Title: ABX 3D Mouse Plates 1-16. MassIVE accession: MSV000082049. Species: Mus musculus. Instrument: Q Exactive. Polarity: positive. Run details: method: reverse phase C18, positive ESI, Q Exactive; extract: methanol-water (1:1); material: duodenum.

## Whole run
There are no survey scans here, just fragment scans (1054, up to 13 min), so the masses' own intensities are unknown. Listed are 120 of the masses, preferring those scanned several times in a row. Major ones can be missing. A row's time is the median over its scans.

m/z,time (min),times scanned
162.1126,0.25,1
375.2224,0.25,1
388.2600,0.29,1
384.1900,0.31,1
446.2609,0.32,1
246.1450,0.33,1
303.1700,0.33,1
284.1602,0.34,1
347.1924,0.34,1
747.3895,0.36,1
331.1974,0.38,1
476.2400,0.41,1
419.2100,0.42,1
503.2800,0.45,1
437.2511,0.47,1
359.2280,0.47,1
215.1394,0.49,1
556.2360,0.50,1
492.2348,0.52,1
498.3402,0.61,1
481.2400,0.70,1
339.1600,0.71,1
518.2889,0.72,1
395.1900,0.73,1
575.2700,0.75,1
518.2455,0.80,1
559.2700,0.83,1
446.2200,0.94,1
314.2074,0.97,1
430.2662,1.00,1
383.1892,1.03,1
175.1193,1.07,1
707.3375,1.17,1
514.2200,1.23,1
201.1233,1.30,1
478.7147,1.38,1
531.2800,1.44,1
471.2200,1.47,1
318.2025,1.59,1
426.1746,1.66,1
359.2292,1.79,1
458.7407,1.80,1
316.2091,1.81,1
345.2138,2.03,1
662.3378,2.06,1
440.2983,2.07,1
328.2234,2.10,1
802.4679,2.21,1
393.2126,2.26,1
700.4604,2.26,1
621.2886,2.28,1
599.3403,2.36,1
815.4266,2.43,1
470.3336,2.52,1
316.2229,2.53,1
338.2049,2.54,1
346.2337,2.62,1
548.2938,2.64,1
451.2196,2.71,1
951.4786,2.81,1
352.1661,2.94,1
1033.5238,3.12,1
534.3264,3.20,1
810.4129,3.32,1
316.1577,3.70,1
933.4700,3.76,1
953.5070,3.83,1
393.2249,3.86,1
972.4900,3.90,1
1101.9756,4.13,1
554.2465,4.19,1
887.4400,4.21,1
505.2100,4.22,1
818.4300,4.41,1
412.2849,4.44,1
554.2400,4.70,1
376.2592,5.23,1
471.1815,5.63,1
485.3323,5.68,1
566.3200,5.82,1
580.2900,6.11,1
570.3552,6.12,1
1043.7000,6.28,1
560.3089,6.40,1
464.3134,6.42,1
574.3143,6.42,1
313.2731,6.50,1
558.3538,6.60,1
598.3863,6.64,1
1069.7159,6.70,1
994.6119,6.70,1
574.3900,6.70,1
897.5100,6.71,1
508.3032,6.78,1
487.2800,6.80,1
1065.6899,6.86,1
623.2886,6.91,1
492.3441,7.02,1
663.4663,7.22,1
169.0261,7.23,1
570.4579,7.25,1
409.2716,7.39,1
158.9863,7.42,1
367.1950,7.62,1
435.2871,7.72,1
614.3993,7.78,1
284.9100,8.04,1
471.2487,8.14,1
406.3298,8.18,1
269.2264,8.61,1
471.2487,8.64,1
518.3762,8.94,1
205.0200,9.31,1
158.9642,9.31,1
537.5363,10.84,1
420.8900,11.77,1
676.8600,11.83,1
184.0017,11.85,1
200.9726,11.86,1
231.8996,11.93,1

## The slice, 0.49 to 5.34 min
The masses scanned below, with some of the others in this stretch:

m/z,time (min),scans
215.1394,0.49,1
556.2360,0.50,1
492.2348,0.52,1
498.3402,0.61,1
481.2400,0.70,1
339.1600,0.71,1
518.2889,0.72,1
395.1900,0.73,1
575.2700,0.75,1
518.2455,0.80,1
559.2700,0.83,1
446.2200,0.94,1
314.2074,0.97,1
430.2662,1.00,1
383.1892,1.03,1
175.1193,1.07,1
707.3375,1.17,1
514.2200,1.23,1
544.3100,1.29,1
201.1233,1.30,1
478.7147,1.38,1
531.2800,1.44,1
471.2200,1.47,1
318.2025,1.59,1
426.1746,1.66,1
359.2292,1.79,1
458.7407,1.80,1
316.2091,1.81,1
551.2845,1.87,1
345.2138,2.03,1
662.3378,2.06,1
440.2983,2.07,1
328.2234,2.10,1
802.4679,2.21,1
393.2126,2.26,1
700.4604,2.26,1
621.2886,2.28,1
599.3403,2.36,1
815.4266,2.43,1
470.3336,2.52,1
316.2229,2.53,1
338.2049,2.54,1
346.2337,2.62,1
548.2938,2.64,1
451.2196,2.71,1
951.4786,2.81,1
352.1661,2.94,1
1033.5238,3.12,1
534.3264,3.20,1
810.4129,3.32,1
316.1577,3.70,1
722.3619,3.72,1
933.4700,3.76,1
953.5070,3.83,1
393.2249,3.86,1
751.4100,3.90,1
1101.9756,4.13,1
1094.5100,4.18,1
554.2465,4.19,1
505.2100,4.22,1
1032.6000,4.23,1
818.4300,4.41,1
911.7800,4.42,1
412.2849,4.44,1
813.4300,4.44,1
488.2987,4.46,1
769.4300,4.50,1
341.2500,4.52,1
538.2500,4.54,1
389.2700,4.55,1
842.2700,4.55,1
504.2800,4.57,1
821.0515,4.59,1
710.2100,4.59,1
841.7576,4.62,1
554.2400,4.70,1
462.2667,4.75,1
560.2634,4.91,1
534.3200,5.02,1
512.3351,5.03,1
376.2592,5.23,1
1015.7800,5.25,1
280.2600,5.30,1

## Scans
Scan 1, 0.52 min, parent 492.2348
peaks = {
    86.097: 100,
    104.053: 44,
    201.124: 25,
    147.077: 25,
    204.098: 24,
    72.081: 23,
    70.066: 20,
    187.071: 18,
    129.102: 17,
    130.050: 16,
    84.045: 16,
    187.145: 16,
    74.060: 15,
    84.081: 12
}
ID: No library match. No formula scored well. Fragments with one fitting formula: 147.077 C5H11N2O3+, 130.050 C5H8NO3+, 86.097 C5H12N+, 72.081 C4H10N+, 70.066 C4H8N+. Possible markers: 86.097 (leucine or isoleucine immonium), 70.066 (proline immonium).

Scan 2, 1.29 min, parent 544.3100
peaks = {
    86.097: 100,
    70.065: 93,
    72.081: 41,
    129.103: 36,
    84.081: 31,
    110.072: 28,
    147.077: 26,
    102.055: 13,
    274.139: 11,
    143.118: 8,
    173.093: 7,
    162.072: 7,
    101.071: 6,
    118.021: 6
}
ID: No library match. No formula scored well. Fragments with one fitting formula: 110.072 C5H8N3+, 86.097 C5H12N+, 84.081 C5H10N+, 72.081 C4H10N+, 70.065 C4H8N+. Possible markers: 110.072 (histidine immonium), 86.097 (leucine or isoleucine immonium), 84.081 (lysine or pipecolate immonium).

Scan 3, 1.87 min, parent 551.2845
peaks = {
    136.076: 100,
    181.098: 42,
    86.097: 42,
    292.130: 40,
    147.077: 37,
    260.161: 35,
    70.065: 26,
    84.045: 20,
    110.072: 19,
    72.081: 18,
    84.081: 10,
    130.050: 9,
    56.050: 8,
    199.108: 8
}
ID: Tentatively Valylphenylalanine, CC(C)C(N)C(=O)NC(Cc1ccccc1)C(=O)O or a related isomer (C14H20N2O3, [2M+Na]+). This ion alone may not settle the call. Confidence 0.55.

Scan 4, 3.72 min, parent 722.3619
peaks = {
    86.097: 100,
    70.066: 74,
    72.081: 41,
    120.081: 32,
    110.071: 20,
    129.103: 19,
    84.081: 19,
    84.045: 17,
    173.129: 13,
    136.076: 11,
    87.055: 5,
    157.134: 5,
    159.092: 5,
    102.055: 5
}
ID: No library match. No formula scored well. Fragments with one fitting formula: 120.081 C8H10N+, 110.071 C5H8N3+, 86.097 C5H12N+, 72.081 C4H10N+, 70.066 C4H8N+. Possible markers: 120.081 (phenylalanine immonium), 110.071 (histidine immonium), 86.097 (leucine or isoleucine immonium).

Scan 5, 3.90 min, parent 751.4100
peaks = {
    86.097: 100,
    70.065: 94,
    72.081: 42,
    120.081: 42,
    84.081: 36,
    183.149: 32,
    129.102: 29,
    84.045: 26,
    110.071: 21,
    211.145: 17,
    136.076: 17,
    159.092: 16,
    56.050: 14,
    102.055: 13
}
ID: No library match. No formula scored well. Fragments with one fitting formula: 120.081 C8H10N+, 86.097 C5H12N+, 84.081 C5H10N+, 72.081 C4H10N+, 70.065 C4H8N+. Possible markers: 120.081 (phenylalanine immonium), 86.097 (leucine or isoleucine immonium), 84.081 (lysine or pipecolate immonium).

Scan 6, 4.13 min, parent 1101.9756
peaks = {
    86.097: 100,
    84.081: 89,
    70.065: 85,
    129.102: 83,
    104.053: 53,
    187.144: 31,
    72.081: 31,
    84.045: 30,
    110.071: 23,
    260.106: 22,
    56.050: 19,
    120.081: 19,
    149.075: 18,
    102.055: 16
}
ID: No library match. No formula scored well. Fragments with one fitting formula: 86.097 C5H12N+, 84.081 C5H10N+, 84.045 C4H6NO+, 72.081 C4H10N+, 70.065 C4H8N+. Possible markers: 86.097 (leucine or isoleucine immonium), 84.081 (lysine or pipecolate immonium), 84.045 (glutamate or glutamine fragment).

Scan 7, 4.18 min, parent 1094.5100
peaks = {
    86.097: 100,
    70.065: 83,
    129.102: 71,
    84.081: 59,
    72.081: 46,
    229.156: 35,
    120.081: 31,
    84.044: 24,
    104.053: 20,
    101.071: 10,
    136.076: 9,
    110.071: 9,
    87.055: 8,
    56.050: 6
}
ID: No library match. No formula scored well. Fragments with one fitting formula: 120.081 C8H10N+, 86.097 C5H12N+, 84.081 C5H10N+, 72.081 C4H10N+, 70.065 C4H8N+. Possible markers: 120.081 (phenylalanine immonium), 86.097 (leucine or isoleucine immonium), 84.081 (lysine or pipecolate immonium).

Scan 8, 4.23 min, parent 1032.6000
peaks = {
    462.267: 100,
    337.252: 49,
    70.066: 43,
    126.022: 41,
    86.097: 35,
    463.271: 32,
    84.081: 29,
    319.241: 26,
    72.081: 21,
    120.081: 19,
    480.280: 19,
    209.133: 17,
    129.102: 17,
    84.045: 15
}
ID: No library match. No formula scored well. Fragments with one fitting formula: 120.081 C8H10N+, 86.097 C5H12N+, 84.081 C5H10N+, 72.081 C4H10N+, 70.066 C4H8N+. Possible markers: 120.081 (phenylalanine immonium), 86.097 (leucine or isoleucine immonium), 84.081 (lysine or pipecolate immonium).

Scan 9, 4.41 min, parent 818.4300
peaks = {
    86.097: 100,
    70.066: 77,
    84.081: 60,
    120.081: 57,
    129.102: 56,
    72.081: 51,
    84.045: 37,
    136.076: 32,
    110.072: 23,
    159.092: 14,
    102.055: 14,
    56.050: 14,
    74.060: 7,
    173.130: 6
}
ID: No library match. No formula scored well. Fragments with one fitting formula: 120.081 C8H10N+, 86.097 C5H12N+, 84.081 C5H10N+, 72.081 C4H10N+, 70.066 C4H8N+. Possible markers: 120.081 (phenylalanine immonium), 86.097 (leucine or isoleucine immonium), 84.081 (lysine or pipecolate immonium).

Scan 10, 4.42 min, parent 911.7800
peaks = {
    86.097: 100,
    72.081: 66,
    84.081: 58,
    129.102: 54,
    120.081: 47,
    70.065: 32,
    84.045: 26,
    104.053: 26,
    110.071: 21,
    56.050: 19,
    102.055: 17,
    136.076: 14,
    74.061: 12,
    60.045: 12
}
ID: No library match. No formula scored well. Fragments with one fitting formula: 120.081 C8H10N+, 86.097 C5H12N+, 84.081 C5H10N+, 72.081 C4H10N+, 70.065 C4H8N+. Possible markers: 120.081 (phenylalanine immonium), 86.097 (leucine or isoleucine immonium), 84.081 (lysine or pipecolate immonium).

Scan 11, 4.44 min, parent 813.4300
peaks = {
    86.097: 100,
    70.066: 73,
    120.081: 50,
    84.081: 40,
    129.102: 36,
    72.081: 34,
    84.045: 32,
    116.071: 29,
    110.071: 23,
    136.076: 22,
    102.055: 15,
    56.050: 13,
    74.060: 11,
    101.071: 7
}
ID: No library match. No formula scored well. Fragments with one fitting formula: 120.081 C8H10N+, 86.097 C5H12N+, 84.081 C5H10N+, 72.081 C4H10N+, 70.066 C4H8N+. Possible markers: 120.081 (phenylalanine immonium), 86.097 (leucine or isoleucine immonium), 84.081 (lysine or pipecolate immonium).

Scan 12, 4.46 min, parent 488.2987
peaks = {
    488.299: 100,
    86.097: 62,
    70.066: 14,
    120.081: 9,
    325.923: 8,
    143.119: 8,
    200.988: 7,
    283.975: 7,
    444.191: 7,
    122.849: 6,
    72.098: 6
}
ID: C26H43NNaO6+; most likely C26H43NO6 as [M+Na]+. No structure assigned. Confidence 0.73. Class: Steroids and steroid derivatives. A better scan would help confirm this.
Structure candidates for C26H43NO6 [M+Na]+, most likely first:
- 11% CC(CCC(=O)NCC(=O)O)C1CCC2C3CC(O)C4CC(O)CCC4(C)C3CC(O)C12C
- 8% glycocholic acid, CC(CCC(=O)NCC(=O)O)C1CCC2C3C(O)CC4CC(O)CCC4(C)C3CC(O)C12C
- 7% glycohyocholic acid, CC(CCC(=O)NCC(=O)O)C1CCC2C3C(O)C(O)C4CC(O)CCC4(C)C3CCC12C
- 6% CC(CCC(=O)NCC(=O)O)C1CCC2C3(O)CCC4CC(O)CCC4(C)C3CC(O)C12C
- 68% none of these

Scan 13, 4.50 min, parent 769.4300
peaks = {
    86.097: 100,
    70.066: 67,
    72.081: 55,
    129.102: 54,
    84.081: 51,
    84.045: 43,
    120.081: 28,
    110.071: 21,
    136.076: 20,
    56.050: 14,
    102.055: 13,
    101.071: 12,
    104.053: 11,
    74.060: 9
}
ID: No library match. No formula scored well. Fragments with one fitting formula: 86.097 C5H12N+, 84.081 C5H10N+, 84.045 C4H6NO+, 72.081 C4H10N+, 70.066 C4H8N+. Possible markers: 86.097 (leucine or isoleucine immonium), 84.081 (lysine or pipecolate immonium), 84.045 (glutamate or glutamine fragment).

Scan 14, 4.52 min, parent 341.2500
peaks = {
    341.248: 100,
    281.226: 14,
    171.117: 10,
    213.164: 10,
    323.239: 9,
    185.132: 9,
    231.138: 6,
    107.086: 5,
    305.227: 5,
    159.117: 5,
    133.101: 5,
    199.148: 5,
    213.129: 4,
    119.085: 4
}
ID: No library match. No formula scored well. Losses from the precursor: H2O to 323.239. Fragments with one fitting formula: 133.101 C10H13+, 119.085 C9H11+, 107.086 C8H11+.

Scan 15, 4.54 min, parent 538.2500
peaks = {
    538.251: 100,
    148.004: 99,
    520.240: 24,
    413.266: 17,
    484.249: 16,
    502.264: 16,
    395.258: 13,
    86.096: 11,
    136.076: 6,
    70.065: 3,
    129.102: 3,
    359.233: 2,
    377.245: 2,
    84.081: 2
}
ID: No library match. No formula scored well. Losses from the precursor: H2O to 520.240. Fragments with one fitting formula: 86.096 C5H12N+.

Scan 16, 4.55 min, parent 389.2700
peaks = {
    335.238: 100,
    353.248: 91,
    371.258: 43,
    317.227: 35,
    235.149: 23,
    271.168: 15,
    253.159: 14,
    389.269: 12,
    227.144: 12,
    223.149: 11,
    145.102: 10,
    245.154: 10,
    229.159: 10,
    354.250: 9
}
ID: Fragment formulas: 371.258 C24H35O3+, 353.248 C24H33O2+, 335.238 C24H31O+, 317.227 C24H29+, 227.144 C16H19O+, 145.102 C11H13+. [M+H-H2O]+ of C24H38O5, probably 7-Ketodeoxycholic acid, CC(CCC(=O)O)C1CCC2C3C(=O)CC4CC(O)CCC4(C)C3CC(O)C12C. Confidence 0.73. Class: Steroids and steroid derivatives.
Structure candidates, most likely first:
- 73% 7-Ketodeoxycholic acid, CC(CCC(=O)O)C1CCC2C3C(=O)CC4CC(O)CCC4(C)C3CC(O)C12C as [M+H-H2O]+
- 4% 9(11),(5beta)-Cholenic acid-3alpha-ol-12-one, CC(CCC(=O)O)C1CCC2C3CCC4CC(O)CCC4(C)C3=CC(=O)C12C as [M+H]+
- 23% none of these

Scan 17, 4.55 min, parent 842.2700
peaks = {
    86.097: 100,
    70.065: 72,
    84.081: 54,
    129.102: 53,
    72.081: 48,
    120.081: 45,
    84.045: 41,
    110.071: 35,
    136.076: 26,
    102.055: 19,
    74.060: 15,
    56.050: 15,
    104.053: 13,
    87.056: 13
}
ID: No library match. No formula scored well. Fragments with one fitting formula: 120.081 C8H10N+, 86.097 C5H12N+, 84.081 C5H10N+, 72.081 C4H10N+, 70.065 C4H8N+. Possible markers: 120.081 (phenylalanine immonium), 86.097 (leucine or isoleucine immonium), 84.081 (lysine or pipecolate immonium).

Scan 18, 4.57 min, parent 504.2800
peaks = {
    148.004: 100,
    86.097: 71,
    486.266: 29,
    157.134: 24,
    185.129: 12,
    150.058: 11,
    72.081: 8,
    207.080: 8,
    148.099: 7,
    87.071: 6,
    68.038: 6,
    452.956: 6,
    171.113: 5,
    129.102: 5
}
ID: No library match. No formula scored well. Fragments with one fitting formula: 171.113 C8H15N2O2+, 157.134 C8H17N2O+, 86.097 C5H12N+, 72.081 C4H10N+. Possible markers: 86.097 (leucine or isoleucine immonium).

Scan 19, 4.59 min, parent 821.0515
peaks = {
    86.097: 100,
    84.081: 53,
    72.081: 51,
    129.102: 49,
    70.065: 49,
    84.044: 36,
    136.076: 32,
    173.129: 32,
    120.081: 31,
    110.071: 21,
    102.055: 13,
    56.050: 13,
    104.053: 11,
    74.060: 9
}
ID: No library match. No formula scored well. Fragments with one fitting formula: 86.097 C5H12N+, 84.081 C5H10N+, 84.044 C4H6NO+, 72.081 C4H10N+, 70.065 C4H8N+. Possible markers: 86.097 (leucine or isoleucine immonium), 84.081 (lysine or pipecolate immonium), 84.044 (glutamate or glutamine fragment).

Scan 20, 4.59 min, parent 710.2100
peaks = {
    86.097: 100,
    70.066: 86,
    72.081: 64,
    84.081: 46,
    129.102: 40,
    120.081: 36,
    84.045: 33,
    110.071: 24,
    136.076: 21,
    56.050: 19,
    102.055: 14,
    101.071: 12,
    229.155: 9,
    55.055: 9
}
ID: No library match. Candidate ion formulas, none certain: C23H40N3O22+ 0.17. Fragments with one fitting formula: 120.081 C8H10N+, 86.097 C5H12N+, 84.081 C5H10N+, 72.081 C4H10N+, 70.066 C4H8N+. Possible markers: 120.081 (phenylalanine immonium), 86.097 (leucine or isoleucine immonium), 84.081 (lysine or pipecolate immonium).

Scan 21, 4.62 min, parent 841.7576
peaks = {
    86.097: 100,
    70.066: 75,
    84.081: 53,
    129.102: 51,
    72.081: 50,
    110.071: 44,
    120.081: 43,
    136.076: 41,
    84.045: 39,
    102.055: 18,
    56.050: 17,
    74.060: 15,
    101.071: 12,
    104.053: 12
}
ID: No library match. No formula scored well. Fragments with one fitting formula: 110.071 C5H8N3+, 86.097 C5H12N+, 84.081 C5H10N+, 72.081 C4H10N+, 70.066 C4H8N+. Possible markers: 110.071 (histidine immonium), 86.097 (leucine or isoleucine immonium), 84.081 (lysine or pipecolate immonium).

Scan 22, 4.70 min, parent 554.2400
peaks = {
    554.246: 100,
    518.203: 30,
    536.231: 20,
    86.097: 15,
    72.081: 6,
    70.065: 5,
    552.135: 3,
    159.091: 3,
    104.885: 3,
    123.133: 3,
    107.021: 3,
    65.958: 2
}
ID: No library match. No formula scored well. Losses from the precursor: H2O to 536.231. Fragments with one fitting formula: 159.091 C10H11N2+, 86.097 C5H12N+, 72.081 C4H10N+, 70.065 C4H8N+. Possible markers: 86.097 (leucine or isoleucine immonium), 70.065 (proline immonium).

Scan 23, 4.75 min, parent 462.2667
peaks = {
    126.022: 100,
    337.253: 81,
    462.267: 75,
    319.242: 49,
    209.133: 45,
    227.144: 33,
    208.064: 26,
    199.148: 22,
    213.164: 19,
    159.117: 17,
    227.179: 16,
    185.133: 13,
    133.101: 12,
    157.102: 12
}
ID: Fragment formulas: 337.253 C24H33O+, 319.242 C24H31+, 209.133 C16H17+, 126.022 C2H8NO3S+. Tentative composition C26H40NO4S+. Confidence 0.64.

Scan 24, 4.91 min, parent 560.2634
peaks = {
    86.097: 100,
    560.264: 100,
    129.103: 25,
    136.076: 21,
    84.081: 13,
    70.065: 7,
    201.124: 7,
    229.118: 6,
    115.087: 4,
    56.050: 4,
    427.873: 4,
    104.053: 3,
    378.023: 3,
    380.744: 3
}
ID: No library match. No formula scored well. Fragments with one fitting formula: 136.076 C8H10NO+, 86.097 C5H12N+, 84.081 C5H10N+, 70.065 C4H8N+. Possible markers: 136.076 (tyrosine immonium), 86.097 (leucine or isoleucine immonium).

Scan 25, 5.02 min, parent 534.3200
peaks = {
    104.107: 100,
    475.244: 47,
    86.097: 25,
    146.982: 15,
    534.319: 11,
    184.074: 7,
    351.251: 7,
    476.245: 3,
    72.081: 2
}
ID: Fragment formulas: 475.244 C21H41NaO8P+, 351.251 C19H36NaO4+, 146.982 C2H5NaO4P+, 104.107 C5H14NO+, 86.097 C5H12N+. Tentatively the lipid LPC 16:0;O (C24H50NO8P, [M+Na]+). Confidence 0.97.

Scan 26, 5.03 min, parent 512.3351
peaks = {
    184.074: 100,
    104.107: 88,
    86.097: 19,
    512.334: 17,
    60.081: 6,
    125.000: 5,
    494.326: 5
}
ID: Peaks explained: 184.074 C5H15NO4P+, 104.107 C5H14NO+, 86.097 C5H12N+, 60.081 C3H10N+. Tentatively the lipid LPC 16:0;O (C24H50NO8P, [M+H]+). Confidence 0.99.

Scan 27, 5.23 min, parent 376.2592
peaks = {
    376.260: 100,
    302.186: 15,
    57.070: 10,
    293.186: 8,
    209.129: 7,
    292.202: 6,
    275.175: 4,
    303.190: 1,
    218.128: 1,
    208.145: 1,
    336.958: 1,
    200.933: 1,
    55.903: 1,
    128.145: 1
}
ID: Fragment formulas: 302.186 C17H24N3O2+, 293.186 C16H25N2O3+, 209.129 C11H17N2O2+, 57.070 C4H9+. [M+H]+ of C21H33N3O3, probably CC(C)(C)C(=O)Nc1cc(NC(=O)C(C)(C)C)cc(NC(=O)C(C)(C)C)c1. Confidence 0.75. Class: Benzene and substituted derivatives.
Structure candidates for C21H33N3O3 [M+H]+, most likely first:
- 75% CC(C)(C)C(=O)Nc1cc(NC(=O)C(C)(C)C)cc(NC(=O)C(C)(C)C)c1
- 25% none of these

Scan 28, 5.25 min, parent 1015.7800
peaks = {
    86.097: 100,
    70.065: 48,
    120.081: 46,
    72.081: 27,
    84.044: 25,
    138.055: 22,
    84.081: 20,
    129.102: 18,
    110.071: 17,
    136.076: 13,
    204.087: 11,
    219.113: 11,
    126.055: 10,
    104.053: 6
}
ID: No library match. No formula scored well. Fragments with one fitting formula: 120.081 C8H10N+, 86.097 C5H12N+, 84.044 C4H6NO+, 72.081 C4H10N+, 70.065 C4H8N+. Possible markers: 120.081 (phenylalanine immonium), 86.097 (leucine or isoleucine immonium), 84.044 (glutamate or glutamine fragment).

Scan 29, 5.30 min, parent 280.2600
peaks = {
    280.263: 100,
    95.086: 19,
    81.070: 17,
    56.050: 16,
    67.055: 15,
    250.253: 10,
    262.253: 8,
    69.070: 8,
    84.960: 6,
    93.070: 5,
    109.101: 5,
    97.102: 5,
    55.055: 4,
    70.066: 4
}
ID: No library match. No formula scored well. Fragments with one fitting formula: 70.066 C4H8N+, 69.070 C5H9+, 67.055 C5H7+, 56.050 C3H6N+, 55.055 C4H7+. Possible markers: 70.066 (proline immonium).

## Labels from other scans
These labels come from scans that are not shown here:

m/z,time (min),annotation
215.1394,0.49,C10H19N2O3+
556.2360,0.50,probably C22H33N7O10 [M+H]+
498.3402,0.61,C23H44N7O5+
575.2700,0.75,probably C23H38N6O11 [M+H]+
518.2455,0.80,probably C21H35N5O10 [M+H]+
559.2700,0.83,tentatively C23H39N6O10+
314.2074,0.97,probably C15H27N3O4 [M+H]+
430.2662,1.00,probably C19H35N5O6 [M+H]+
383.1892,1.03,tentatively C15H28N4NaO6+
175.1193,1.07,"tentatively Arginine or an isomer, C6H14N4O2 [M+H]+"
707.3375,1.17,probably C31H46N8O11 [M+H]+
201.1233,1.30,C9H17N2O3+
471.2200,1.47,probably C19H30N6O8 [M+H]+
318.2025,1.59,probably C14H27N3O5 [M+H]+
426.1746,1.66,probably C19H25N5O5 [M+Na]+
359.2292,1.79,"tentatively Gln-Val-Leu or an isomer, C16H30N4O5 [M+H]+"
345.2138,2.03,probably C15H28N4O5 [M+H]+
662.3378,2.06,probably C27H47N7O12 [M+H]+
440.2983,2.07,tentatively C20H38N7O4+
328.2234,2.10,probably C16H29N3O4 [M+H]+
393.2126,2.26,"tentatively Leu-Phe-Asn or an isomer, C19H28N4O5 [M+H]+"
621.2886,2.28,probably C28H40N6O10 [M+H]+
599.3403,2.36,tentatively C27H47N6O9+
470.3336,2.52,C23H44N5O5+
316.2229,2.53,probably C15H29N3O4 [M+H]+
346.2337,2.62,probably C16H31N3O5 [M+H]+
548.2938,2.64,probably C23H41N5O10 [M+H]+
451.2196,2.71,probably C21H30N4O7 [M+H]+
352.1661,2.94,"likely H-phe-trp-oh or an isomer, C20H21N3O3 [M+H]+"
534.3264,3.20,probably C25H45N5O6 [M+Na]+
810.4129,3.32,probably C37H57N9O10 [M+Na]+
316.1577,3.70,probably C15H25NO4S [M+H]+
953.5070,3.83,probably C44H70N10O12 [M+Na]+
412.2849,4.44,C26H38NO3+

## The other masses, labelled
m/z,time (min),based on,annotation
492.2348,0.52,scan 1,unassigned
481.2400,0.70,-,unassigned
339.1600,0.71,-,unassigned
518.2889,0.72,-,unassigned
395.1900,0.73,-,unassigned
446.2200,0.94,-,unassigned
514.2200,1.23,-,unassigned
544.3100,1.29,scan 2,unassigned
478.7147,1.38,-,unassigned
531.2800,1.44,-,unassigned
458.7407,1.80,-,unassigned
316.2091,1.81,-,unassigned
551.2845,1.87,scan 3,"tentatively Valylphenylalanine or an isomer, C14H20N2O3 [2M+Na]+"
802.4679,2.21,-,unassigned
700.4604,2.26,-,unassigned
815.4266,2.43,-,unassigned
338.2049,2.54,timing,probably [M+Na]+ of the molecule that gives 316.2229 (C15H29N3O4)
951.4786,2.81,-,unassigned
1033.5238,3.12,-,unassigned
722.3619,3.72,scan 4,unassigned
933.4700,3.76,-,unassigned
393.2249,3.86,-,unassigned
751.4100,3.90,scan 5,unassigned
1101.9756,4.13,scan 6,unassigned
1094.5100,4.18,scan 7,unassigned
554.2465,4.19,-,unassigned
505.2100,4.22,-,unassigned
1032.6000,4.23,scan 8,unassigned
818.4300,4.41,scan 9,unassigned
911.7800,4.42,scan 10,unassigned
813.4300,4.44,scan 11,unassigned
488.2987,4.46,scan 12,probably C26H43NO6 [M+Na]+
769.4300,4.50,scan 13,unassigned
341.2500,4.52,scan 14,unassigned
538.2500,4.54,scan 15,unassigned
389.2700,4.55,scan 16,"likely 7-Ketodeoxycholic acid, C24H38O5 [M+H-H2O]+"
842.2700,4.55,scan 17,unassigned
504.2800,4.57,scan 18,unassigned
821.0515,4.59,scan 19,unassigned
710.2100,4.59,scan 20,unassigned
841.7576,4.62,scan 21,unassigned
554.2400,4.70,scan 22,unassigned
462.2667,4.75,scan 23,tentatively C26H40NO4S+
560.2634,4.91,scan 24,unassigned
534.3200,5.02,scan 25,"tentatively LPC 16:0;O, C24H50NO8P [M+Na]+"
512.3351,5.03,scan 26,"tentatively LPC 16:0;O, C24H50NO8P [M+H]+"
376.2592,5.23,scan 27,"likely CC(C)(C)C(=O)Nc1cc(NC(=O)C(C)(C)C)cc(NC(=O)C(C)(C)C)c1, C21H33N3O3 [M+H]+, usually a lab contaminant"
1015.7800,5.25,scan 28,unassigned
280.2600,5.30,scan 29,unassigned

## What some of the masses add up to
- At 2.53 min, 2 masses probably come from one molecule, C15H29N3O4: 316.2229 [M+H]+ and 338.2049 [M+Na]+.